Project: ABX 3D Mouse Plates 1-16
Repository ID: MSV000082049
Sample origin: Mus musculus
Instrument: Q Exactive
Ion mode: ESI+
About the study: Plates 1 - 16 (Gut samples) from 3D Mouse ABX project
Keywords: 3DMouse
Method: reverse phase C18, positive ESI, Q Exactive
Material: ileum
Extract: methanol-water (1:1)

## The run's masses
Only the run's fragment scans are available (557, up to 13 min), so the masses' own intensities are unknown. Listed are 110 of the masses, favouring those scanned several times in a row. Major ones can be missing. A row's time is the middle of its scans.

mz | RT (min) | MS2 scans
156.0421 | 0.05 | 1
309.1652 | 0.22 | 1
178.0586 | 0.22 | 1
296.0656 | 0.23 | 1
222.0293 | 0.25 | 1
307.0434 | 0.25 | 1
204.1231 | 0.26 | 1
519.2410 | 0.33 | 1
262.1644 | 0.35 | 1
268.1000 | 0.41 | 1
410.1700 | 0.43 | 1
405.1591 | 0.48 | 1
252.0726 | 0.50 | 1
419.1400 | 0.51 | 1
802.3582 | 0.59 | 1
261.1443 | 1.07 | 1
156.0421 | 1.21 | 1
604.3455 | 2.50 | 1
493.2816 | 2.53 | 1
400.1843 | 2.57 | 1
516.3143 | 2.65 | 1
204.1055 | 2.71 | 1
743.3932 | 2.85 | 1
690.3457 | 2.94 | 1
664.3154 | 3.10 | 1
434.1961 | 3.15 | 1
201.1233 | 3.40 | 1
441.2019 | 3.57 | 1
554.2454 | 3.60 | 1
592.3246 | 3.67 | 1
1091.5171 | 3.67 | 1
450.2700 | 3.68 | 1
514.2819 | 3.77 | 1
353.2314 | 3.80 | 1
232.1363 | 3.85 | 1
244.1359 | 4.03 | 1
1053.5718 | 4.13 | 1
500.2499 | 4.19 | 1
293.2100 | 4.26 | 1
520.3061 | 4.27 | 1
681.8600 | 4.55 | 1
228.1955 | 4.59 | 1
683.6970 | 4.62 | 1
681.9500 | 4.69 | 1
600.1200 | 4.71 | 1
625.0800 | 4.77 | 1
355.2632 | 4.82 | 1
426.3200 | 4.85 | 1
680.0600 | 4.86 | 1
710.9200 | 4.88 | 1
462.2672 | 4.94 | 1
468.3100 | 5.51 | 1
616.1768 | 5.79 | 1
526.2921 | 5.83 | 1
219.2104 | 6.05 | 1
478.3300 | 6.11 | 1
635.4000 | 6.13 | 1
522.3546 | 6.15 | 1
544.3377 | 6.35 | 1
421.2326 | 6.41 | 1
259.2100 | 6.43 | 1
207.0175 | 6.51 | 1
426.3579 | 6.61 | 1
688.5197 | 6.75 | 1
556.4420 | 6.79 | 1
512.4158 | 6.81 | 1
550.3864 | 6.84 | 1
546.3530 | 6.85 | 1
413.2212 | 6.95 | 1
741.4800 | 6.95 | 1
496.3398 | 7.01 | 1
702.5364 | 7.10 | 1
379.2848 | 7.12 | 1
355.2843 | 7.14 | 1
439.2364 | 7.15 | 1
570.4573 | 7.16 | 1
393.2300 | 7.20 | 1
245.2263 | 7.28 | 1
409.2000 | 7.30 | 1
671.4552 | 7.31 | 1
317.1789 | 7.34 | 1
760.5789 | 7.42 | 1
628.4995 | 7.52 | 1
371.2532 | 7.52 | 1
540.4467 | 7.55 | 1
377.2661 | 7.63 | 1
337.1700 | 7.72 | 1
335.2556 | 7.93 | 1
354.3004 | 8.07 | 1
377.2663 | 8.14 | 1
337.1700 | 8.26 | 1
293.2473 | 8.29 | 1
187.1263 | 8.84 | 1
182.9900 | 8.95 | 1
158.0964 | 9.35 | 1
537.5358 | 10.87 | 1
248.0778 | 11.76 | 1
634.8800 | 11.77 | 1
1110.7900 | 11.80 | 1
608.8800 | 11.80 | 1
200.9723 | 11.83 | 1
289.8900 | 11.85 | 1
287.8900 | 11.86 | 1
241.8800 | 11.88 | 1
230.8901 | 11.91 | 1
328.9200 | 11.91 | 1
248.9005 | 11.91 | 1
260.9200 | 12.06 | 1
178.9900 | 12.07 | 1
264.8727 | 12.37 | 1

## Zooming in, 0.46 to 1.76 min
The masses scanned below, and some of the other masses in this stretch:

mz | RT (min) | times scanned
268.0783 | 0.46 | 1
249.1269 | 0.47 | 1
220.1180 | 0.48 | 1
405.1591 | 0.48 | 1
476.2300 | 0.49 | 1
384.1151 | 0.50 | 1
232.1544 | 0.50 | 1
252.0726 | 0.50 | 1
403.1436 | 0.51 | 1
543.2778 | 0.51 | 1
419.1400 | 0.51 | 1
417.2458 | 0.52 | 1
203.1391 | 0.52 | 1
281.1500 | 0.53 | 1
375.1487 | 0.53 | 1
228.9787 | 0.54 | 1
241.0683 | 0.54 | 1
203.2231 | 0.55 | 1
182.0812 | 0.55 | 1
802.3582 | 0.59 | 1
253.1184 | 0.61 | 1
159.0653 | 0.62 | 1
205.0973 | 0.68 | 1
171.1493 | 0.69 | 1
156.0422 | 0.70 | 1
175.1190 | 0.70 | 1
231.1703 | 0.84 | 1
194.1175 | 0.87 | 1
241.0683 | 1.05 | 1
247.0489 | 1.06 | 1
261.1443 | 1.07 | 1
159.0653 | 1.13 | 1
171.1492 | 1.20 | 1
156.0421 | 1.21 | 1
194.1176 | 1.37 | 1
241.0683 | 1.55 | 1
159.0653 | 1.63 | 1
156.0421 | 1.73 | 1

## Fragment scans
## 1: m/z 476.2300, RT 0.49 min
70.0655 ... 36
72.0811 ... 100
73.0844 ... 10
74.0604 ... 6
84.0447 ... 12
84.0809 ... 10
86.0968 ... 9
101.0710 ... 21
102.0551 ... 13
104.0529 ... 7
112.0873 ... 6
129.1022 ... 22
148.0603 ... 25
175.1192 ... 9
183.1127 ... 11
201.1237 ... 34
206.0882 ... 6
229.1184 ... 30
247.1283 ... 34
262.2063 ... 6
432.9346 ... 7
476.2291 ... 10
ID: By mass alone: 129.1022 C6H13N2O+, 112.0873 C5H10N3+, 102.0551 C4H8NO2+, 101.0710 C4H9N2O+, 86.0968 C5H12N+, 84.0809 C5H10N+, 84.0447 C4H6NO+, 74.0604 C3H8NO+, 72.0811 C4H10N+, 70.0655 C4H8N+.

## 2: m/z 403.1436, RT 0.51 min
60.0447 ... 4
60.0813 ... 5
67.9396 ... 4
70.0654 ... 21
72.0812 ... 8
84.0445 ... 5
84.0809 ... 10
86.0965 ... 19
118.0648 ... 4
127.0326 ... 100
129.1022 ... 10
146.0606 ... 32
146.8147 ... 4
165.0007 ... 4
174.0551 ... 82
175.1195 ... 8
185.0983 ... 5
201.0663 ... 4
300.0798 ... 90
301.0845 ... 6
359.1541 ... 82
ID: Precursor loses CO2 to 359.1541. Tentative formulas, best first: C19H23N4O4S+ 0.69. If right, neutral C19H22N4O4S, [M+H]+. Under C19H23N4O4S+: assigned ions: 359.1541 C18H23N4O2S+, 300.0798 C15H14N3O2S+, 175.1195 C6H15N4O2+, 174.0551 C10H8NO2+, 165.0007 C8H5O2S+, 146.0606 C9H8NO+, 129.1022 C6H13N2O+, 127.0326 C5H7N2S+, 118.0648 C8H8N+, 86.0965 C5H12N+, 84.0809 C5H10N+, 84.0445 C4H6NO+, 72.0812 C4H10N+, 70.0654 C4H8N+, 60.0813 C3H10N+.

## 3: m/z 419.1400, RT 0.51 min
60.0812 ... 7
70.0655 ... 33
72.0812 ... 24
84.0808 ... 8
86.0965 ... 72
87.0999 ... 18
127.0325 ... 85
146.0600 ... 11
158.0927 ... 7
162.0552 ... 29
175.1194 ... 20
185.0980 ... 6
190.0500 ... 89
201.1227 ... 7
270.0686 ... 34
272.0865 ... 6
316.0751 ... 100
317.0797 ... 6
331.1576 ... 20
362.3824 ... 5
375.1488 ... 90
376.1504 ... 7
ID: By mass alone: 158.0927 C6H12N3O2+, 86.0965 C5H12N+, 84.0808 C5H10N+, 72.0812 C4H10N+, 70.0655 C4H8N+, 60.0812 C3H10N+.

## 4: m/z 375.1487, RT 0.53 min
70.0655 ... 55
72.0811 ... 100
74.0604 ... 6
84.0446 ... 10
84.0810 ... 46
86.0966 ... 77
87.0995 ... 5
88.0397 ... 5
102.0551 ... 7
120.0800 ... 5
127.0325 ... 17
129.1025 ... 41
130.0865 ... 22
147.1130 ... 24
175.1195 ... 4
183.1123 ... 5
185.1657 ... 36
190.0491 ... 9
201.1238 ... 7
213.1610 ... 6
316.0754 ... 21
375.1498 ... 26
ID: Precursor loses C3H9N to 316.0754. Tentative formulas, best first: C18H23N4O3S+ 0.61. If right, neutral C18H22N4O3S, [M+H]+. Under C18H23N4O3S+: peaks explained: 316.0754 C15H14N3O3S+, 201.1238 C9H17N2O3+, 190.0491 C10H8NO3+, 183.1123 C9H15N2O2+, 175.1195 C6H15N4O2+, 147.1130 C6H15N2O2+, 130.0865 C6H12NO2+, 129.1025 C6H13N2O+, 127.0325 C5H7N2S+, 120.0800 C8H10N+, 102.0551 C4H8NO2+, 88.0397 C3H6NO2+, 86.0966 C5H12N+, 84.0810 C5H10N+, 84.0446 C4H6NO+, 74.0604 C3H8NO+, 72.0811 C4H10N+, 70.0655 C4H8N+.

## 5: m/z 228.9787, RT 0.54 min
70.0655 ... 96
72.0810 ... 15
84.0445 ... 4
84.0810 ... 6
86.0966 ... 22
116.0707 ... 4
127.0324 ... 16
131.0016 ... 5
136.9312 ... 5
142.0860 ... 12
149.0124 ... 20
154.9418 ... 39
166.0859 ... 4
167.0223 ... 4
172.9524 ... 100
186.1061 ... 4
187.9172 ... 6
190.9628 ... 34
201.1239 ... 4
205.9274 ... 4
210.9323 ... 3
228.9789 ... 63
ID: Reads as inorganic or metal-containing ion.

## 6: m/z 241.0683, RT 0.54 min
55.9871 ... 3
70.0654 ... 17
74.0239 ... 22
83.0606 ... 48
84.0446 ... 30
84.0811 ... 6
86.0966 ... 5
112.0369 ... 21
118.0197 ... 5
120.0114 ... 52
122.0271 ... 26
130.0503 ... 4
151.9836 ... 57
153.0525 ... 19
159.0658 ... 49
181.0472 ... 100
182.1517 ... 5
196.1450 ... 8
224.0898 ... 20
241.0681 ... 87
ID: Precursor loses C2H4O2 to 181.0472. By mass alone: 84.0446 C4H6NO+, 83.0606 C4H7N2+, 74.0239 C2H4NO2+, 70.0654 C4H8N+.

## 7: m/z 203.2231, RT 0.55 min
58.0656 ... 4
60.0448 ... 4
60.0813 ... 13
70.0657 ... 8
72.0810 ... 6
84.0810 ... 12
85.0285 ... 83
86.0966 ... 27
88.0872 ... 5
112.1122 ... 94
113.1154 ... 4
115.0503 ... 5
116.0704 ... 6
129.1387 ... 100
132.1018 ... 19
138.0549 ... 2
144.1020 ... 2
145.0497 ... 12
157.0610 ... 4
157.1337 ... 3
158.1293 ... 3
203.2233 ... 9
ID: Best structure, with high confidence: Spermine, NCCCNCCCCNCCCN (C10H26N4, [M+H]+). Some main peaks are unassigned, so the spectrum may be mixed.

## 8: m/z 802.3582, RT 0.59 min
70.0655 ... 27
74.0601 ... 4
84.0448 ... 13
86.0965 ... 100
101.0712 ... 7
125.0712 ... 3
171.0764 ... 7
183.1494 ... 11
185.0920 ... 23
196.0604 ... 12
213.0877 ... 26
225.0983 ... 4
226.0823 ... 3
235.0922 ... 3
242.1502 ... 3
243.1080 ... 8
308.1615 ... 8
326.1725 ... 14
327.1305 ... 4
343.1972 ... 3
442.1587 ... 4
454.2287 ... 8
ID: Ion C32H52N9O15+, likely [M+H]+ of C32H51N9O15; structure open.
Fragment ions: 196.0604 C9H10NO4+; 185.0920 C8H13N2O3+; 183.1494 C10H19N2O+; 171.0764 C7H11N2O3+; 101.0712 C4H9N2O+; 86.0965 C5H12N+; 84.0448 C4H6NO+; 70.0655 C4H8N+
Chance of each structure for C32H51N9O15 [M+H]+: CCC(C)C(NC(=O)C1CCCN1C(=O)C(N)CC(=O)O)C(=O)NC(CCC(N)=O)C(=O)NC(CC(N)=O)C(=O)NC(C(=O)NC(CC(=O)O)C(=O)O)C(C)O (in silico) 0.17; other 0.83

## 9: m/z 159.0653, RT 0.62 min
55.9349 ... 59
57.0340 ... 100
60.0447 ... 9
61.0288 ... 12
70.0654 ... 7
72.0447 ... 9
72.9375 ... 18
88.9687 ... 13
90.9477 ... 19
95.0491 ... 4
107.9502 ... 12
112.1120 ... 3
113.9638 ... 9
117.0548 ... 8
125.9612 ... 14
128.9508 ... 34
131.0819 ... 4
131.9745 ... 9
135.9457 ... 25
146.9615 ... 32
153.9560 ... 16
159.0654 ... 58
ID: Tentative composition C7H11O4+.

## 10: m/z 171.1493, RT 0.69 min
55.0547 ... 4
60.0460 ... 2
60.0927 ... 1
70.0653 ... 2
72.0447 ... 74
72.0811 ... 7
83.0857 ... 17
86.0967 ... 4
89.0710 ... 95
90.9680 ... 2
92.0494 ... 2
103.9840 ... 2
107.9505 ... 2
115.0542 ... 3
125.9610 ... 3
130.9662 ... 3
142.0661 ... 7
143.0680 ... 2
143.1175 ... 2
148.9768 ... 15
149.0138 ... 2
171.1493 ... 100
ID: Ion C9H19N2O+, likely [M+H]+ of C9H18N2O; structure open.
Fragment ions: 171.1493 C9H19N2O+ (precursor); 89.0710 C3H9N2O+ (loss of C6H10); 86.0967 C5H12N+ (loss of C4H7NO); 83.0857 C6H11+ (loss of C3H8N2O); 72.0811 C4H10N+ (loss of C5H9NO); 72.0447 C3H6NO+ (loss of C6H13N)
Chance of each structure for C9H18N2O [M+H]+: 3-Cyclohexyl-1,1-dimethylurea, CN(C)C(=O)NC1CCCCC1 0.28; other 0.72

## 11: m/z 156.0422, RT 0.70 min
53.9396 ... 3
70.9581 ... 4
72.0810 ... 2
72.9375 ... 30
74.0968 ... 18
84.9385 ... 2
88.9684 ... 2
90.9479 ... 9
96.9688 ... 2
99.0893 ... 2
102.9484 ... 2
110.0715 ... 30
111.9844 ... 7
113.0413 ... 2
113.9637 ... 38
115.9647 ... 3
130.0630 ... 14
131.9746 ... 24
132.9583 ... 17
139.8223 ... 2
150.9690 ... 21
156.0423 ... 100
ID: Reads as inorganic or metal-containing ion. A better scan would help confirm this.

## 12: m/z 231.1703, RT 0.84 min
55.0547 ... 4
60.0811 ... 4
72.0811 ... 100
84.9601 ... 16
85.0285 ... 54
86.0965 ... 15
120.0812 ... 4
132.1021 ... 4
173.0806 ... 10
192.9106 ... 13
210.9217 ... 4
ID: Ion C11H23N2O3+, likely [M+H]+ of C11H22N2O3; structure open. Class: Carboxylic acids and derivatives.
Fragment ions: 132.1021 C6H14NO2+ (loss of C5H9NO); 86.0965 C5H12N+; 85.0285 C4H5O2+; 72.0811 C4H10N+; 55.0547 C4H7+
Chance of each structure for C11H22N2O3 [M+H]+: Valylleucine, CC(C)CC(NC(=O)C(N)C(C)C)C(=O)O 0.18; ValylIsoleucine, CCC(C)C(NC(=O)C(N)C(C)C)C(=O)O 0.08; other 0.74

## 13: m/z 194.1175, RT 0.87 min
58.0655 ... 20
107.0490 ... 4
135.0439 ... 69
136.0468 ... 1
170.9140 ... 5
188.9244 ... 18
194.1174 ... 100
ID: Tentatively (4-carboxyphenyl)methyl-trimethylazanium, C[N+](C)(C)Cc1ccc(C(=O)O)cc1 or a related isomer (C11H16NO2, [M]+). Class: Benzene and substituted derivatives.
Fragment ions: 194.1174 C11H16NO2+ (precursor); 135.0439 C8H7O2+ (loss of C3H9N); 107.0490 C7H7O+ (loss of C4H9NO); 58.0655 C3H8N+
Chance of each structure for C11H16NO2 [M]+: (4-carboxyphenyl)methyl-trimethylazanium, C[N+](C)(C)Cc1ccc(C(=O)O)cc1 0.43; (3-carboxyphenyl)methyl-trimethylazanium, C[N+](C)(C)Cc1cccc(C(=O)O)c1 0.03; other 0.54

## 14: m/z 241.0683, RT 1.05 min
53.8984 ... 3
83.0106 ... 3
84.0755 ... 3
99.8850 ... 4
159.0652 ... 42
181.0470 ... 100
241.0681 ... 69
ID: Tentatively triacetin, CC(=O)OCC(COC(C)=O)OC(C)=O (C9H14O6, [M+Na]+). Class: Glycerolipids.
Fragment ions: 241.0681 C9H14NaO6+ (precursor); 181.0470 C7H10NaO4+ (loss of C2H4O2); 159.0652 C7H11O4+ (loss of C2H3NaO2)
Chance of each structure for C9H14O6 [M+Na]+: triacetin, CC(=O)OCC(COC(C)=O)OC(C)=O 0.69; other 0.31

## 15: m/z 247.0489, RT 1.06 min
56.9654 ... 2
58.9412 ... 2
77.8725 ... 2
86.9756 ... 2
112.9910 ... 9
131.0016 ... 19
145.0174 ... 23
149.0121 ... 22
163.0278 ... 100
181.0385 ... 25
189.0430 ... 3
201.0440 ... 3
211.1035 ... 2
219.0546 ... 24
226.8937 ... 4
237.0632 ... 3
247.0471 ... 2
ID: Reads as metal adduct ion.

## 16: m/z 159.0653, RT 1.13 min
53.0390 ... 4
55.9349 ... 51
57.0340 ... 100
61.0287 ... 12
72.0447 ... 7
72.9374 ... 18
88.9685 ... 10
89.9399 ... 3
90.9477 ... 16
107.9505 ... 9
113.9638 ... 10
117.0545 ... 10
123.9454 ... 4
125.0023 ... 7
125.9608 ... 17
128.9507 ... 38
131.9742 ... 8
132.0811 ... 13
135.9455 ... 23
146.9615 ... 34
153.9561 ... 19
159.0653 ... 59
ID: Tentative composition C7H11O4+.

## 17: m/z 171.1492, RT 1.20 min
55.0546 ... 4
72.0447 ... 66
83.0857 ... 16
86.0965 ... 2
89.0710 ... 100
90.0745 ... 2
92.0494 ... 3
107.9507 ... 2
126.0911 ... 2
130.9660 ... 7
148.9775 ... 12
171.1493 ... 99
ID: Ion C9H19N2O+, likely [M+H]+ of C9H18N2O; structure open.
Fragment ions: 171.1493 C9H19N2O+ (precursor); 89.0710 C3H9N2O+ (loss of C6H10); 83.0857 C6H11+ (loss of C3H8N2O); 72.0447 C3H6NO+ (loss of C6H13N)
Chance of each structure for C9H18N2O [M+H]+: 3-Cyclohexyl-1,1-dimethylurea, CN(C)C(=O)NC1CCCCC1 0.28; other 0.72

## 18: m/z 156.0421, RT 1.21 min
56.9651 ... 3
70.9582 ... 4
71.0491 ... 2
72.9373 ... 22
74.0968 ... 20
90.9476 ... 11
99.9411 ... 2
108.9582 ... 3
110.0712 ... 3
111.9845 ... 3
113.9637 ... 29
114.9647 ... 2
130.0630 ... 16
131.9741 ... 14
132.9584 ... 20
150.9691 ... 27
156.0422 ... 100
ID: Reads as inorganic or metal-containing ion. A better scan would help confirm this.

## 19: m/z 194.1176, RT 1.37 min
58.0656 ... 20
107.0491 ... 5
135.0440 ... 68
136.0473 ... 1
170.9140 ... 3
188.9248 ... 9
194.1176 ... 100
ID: Tentatively (4-carboxyphenyl)methyl-trimethylazanium, C[N+](C)(C)Cc1ccc(C(=O)O)cc1 (C11H16NO2, [M]+).
Fragment ions: 194.1176 C11H16NO2+ (precursor); 135.0440 C8H7O2+ (loss of C3H9N); 107.0491 C7H7O+ (loss of C4H9NO); 58.0656 C3H8N+
Chance of each structure for C11H16NO2 [M]+: (4-carboxyphenyl)methyl-trimethylazanium, C[N+](C)(C)Cc1ccc(C(=O)O)cc1 0.57; (3-carboxyphenyl)methyl-trimethylazanium, C[N+](C)(C)Cc1cccc(C(=O)O)c1 0.06; other 0.37

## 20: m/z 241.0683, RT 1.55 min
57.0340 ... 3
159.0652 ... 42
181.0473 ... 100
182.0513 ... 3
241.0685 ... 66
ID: Tentatively triacetin, CC(=O)OCC(COC(C)=O)OC(C)=O (C9H14O6, [M+Na]+). Class: Glycerolipids.
Fragment ions: 241.0685 C9H14NaO6+ (precursor); 181.0473 C7H10NaO4+ (loss of C2H4O2); 159.0652 C7H11O4+ (loss of C2H3NaO2)
Chance of each structure for C9H14O6 [M+Na]+: triacetin, CC(=O)OCC(COC(C)=O)OC(C)=O 0.69; other 0.31

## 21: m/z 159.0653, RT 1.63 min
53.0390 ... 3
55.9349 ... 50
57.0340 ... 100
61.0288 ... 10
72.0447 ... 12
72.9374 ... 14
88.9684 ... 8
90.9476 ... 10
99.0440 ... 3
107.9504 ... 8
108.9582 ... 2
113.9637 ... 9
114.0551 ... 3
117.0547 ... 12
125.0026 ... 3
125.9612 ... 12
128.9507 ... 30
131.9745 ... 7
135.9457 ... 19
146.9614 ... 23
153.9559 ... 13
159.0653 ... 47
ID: Tentative composition C7H11O4+.

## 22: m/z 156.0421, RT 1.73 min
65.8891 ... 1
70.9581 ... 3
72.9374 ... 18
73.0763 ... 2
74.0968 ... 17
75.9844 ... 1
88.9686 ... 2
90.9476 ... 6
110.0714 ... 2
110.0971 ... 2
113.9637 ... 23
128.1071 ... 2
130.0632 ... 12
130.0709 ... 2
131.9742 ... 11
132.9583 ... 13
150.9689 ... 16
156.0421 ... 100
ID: No annotation.

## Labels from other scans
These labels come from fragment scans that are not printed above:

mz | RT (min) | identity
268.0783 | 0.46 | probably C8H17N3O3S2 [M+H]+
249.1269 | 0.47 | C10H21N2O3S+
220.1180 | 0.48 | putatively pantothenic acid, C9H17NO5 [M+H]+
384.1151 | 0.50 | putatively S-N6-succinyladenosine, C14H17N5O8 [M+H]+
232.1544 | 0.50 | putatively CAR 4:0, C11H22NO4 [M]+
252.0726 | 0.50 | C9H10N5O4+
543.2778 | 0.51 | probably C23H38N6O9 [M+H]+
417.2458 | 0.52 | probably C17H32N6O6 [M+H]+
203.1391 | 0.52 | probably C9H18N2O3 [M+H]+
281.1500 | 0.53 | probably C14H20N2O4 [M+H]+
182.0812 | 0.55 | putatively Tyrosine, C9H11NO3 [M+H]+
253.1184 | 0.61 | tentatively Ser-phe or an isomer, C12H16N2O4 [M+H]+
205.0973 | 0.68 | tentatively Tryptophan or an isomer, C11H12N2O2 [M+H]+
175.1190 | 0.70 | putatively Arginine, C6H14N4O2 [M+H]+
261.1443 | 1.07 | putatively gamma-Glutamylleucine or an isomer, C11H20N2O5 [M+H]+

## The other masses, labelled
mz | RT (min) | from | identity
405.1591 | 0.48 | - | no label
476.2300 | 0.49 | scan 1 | no label
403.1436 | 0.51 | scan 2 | no label
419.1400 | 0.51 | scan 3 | no label
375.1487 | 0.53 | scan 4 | no label
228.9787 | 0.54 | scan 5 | probably an inorganic or metal-containing ion
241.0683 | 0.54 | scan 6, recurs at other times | no label (perhaps background, or a peak's tail)
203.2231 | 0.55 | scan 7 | likely Spermine, C10H26N4 [M+H]+ (the spectrum may be mixed)
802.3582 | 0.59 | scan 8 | probably C32H51N9O15 [M+H]+
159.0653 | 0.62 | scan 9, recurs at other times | tentatively C7H11O4+ (perhaps background, or a peak's tail)
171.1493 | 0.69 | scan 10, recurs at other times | probably C9H18N2O [M+H]+ (perhaps background, or a peak's tail)
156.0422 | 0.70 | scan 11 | probably an inorganic or metal-containing ion
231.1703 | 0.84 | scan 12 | probably C11H22N2O3 [M+H]+
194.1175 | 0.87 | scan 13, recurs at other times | tentatively (4-carboxyphenyl)methyl-trimethylazanium or an isomer, C11H16NO2 [M]+, usually a lab contaminant (perhaps background, or a peak's tail)
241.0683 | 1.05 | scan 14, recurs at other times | tentatively triacetin, C9H14O6 [M+Na]+ (perhaps background, or a peak's tail)
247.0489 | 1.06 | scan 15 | probably a metal adduct ion
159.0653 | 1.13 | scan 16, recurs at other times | tentatively C7H11O4+ (perhaps background, or a peak's tail)
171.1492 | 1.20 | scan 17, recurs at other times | probably C9H18N2O [M+H]+ (perhaps background, or a peak's tail)
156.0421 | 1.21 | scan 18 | probably an inorganic or metal-containing ion
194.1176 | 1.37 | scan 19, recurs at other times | tentatively (4-carboxyphenyl)methyl-trimethylazanium, C11H16NO2 [M]+, usually a lab contaminant (perhaps background, or a peak's tail)
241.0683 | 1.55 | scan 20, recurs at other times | tentatively triacetin, C9H14O6 [M+Na]+ (perhaps background, or a peak's tail)
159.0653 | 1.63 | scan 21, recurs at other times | tentatively C7H11O4+ (perhaps background, or a peak's tail)
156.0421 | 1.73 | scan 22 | no label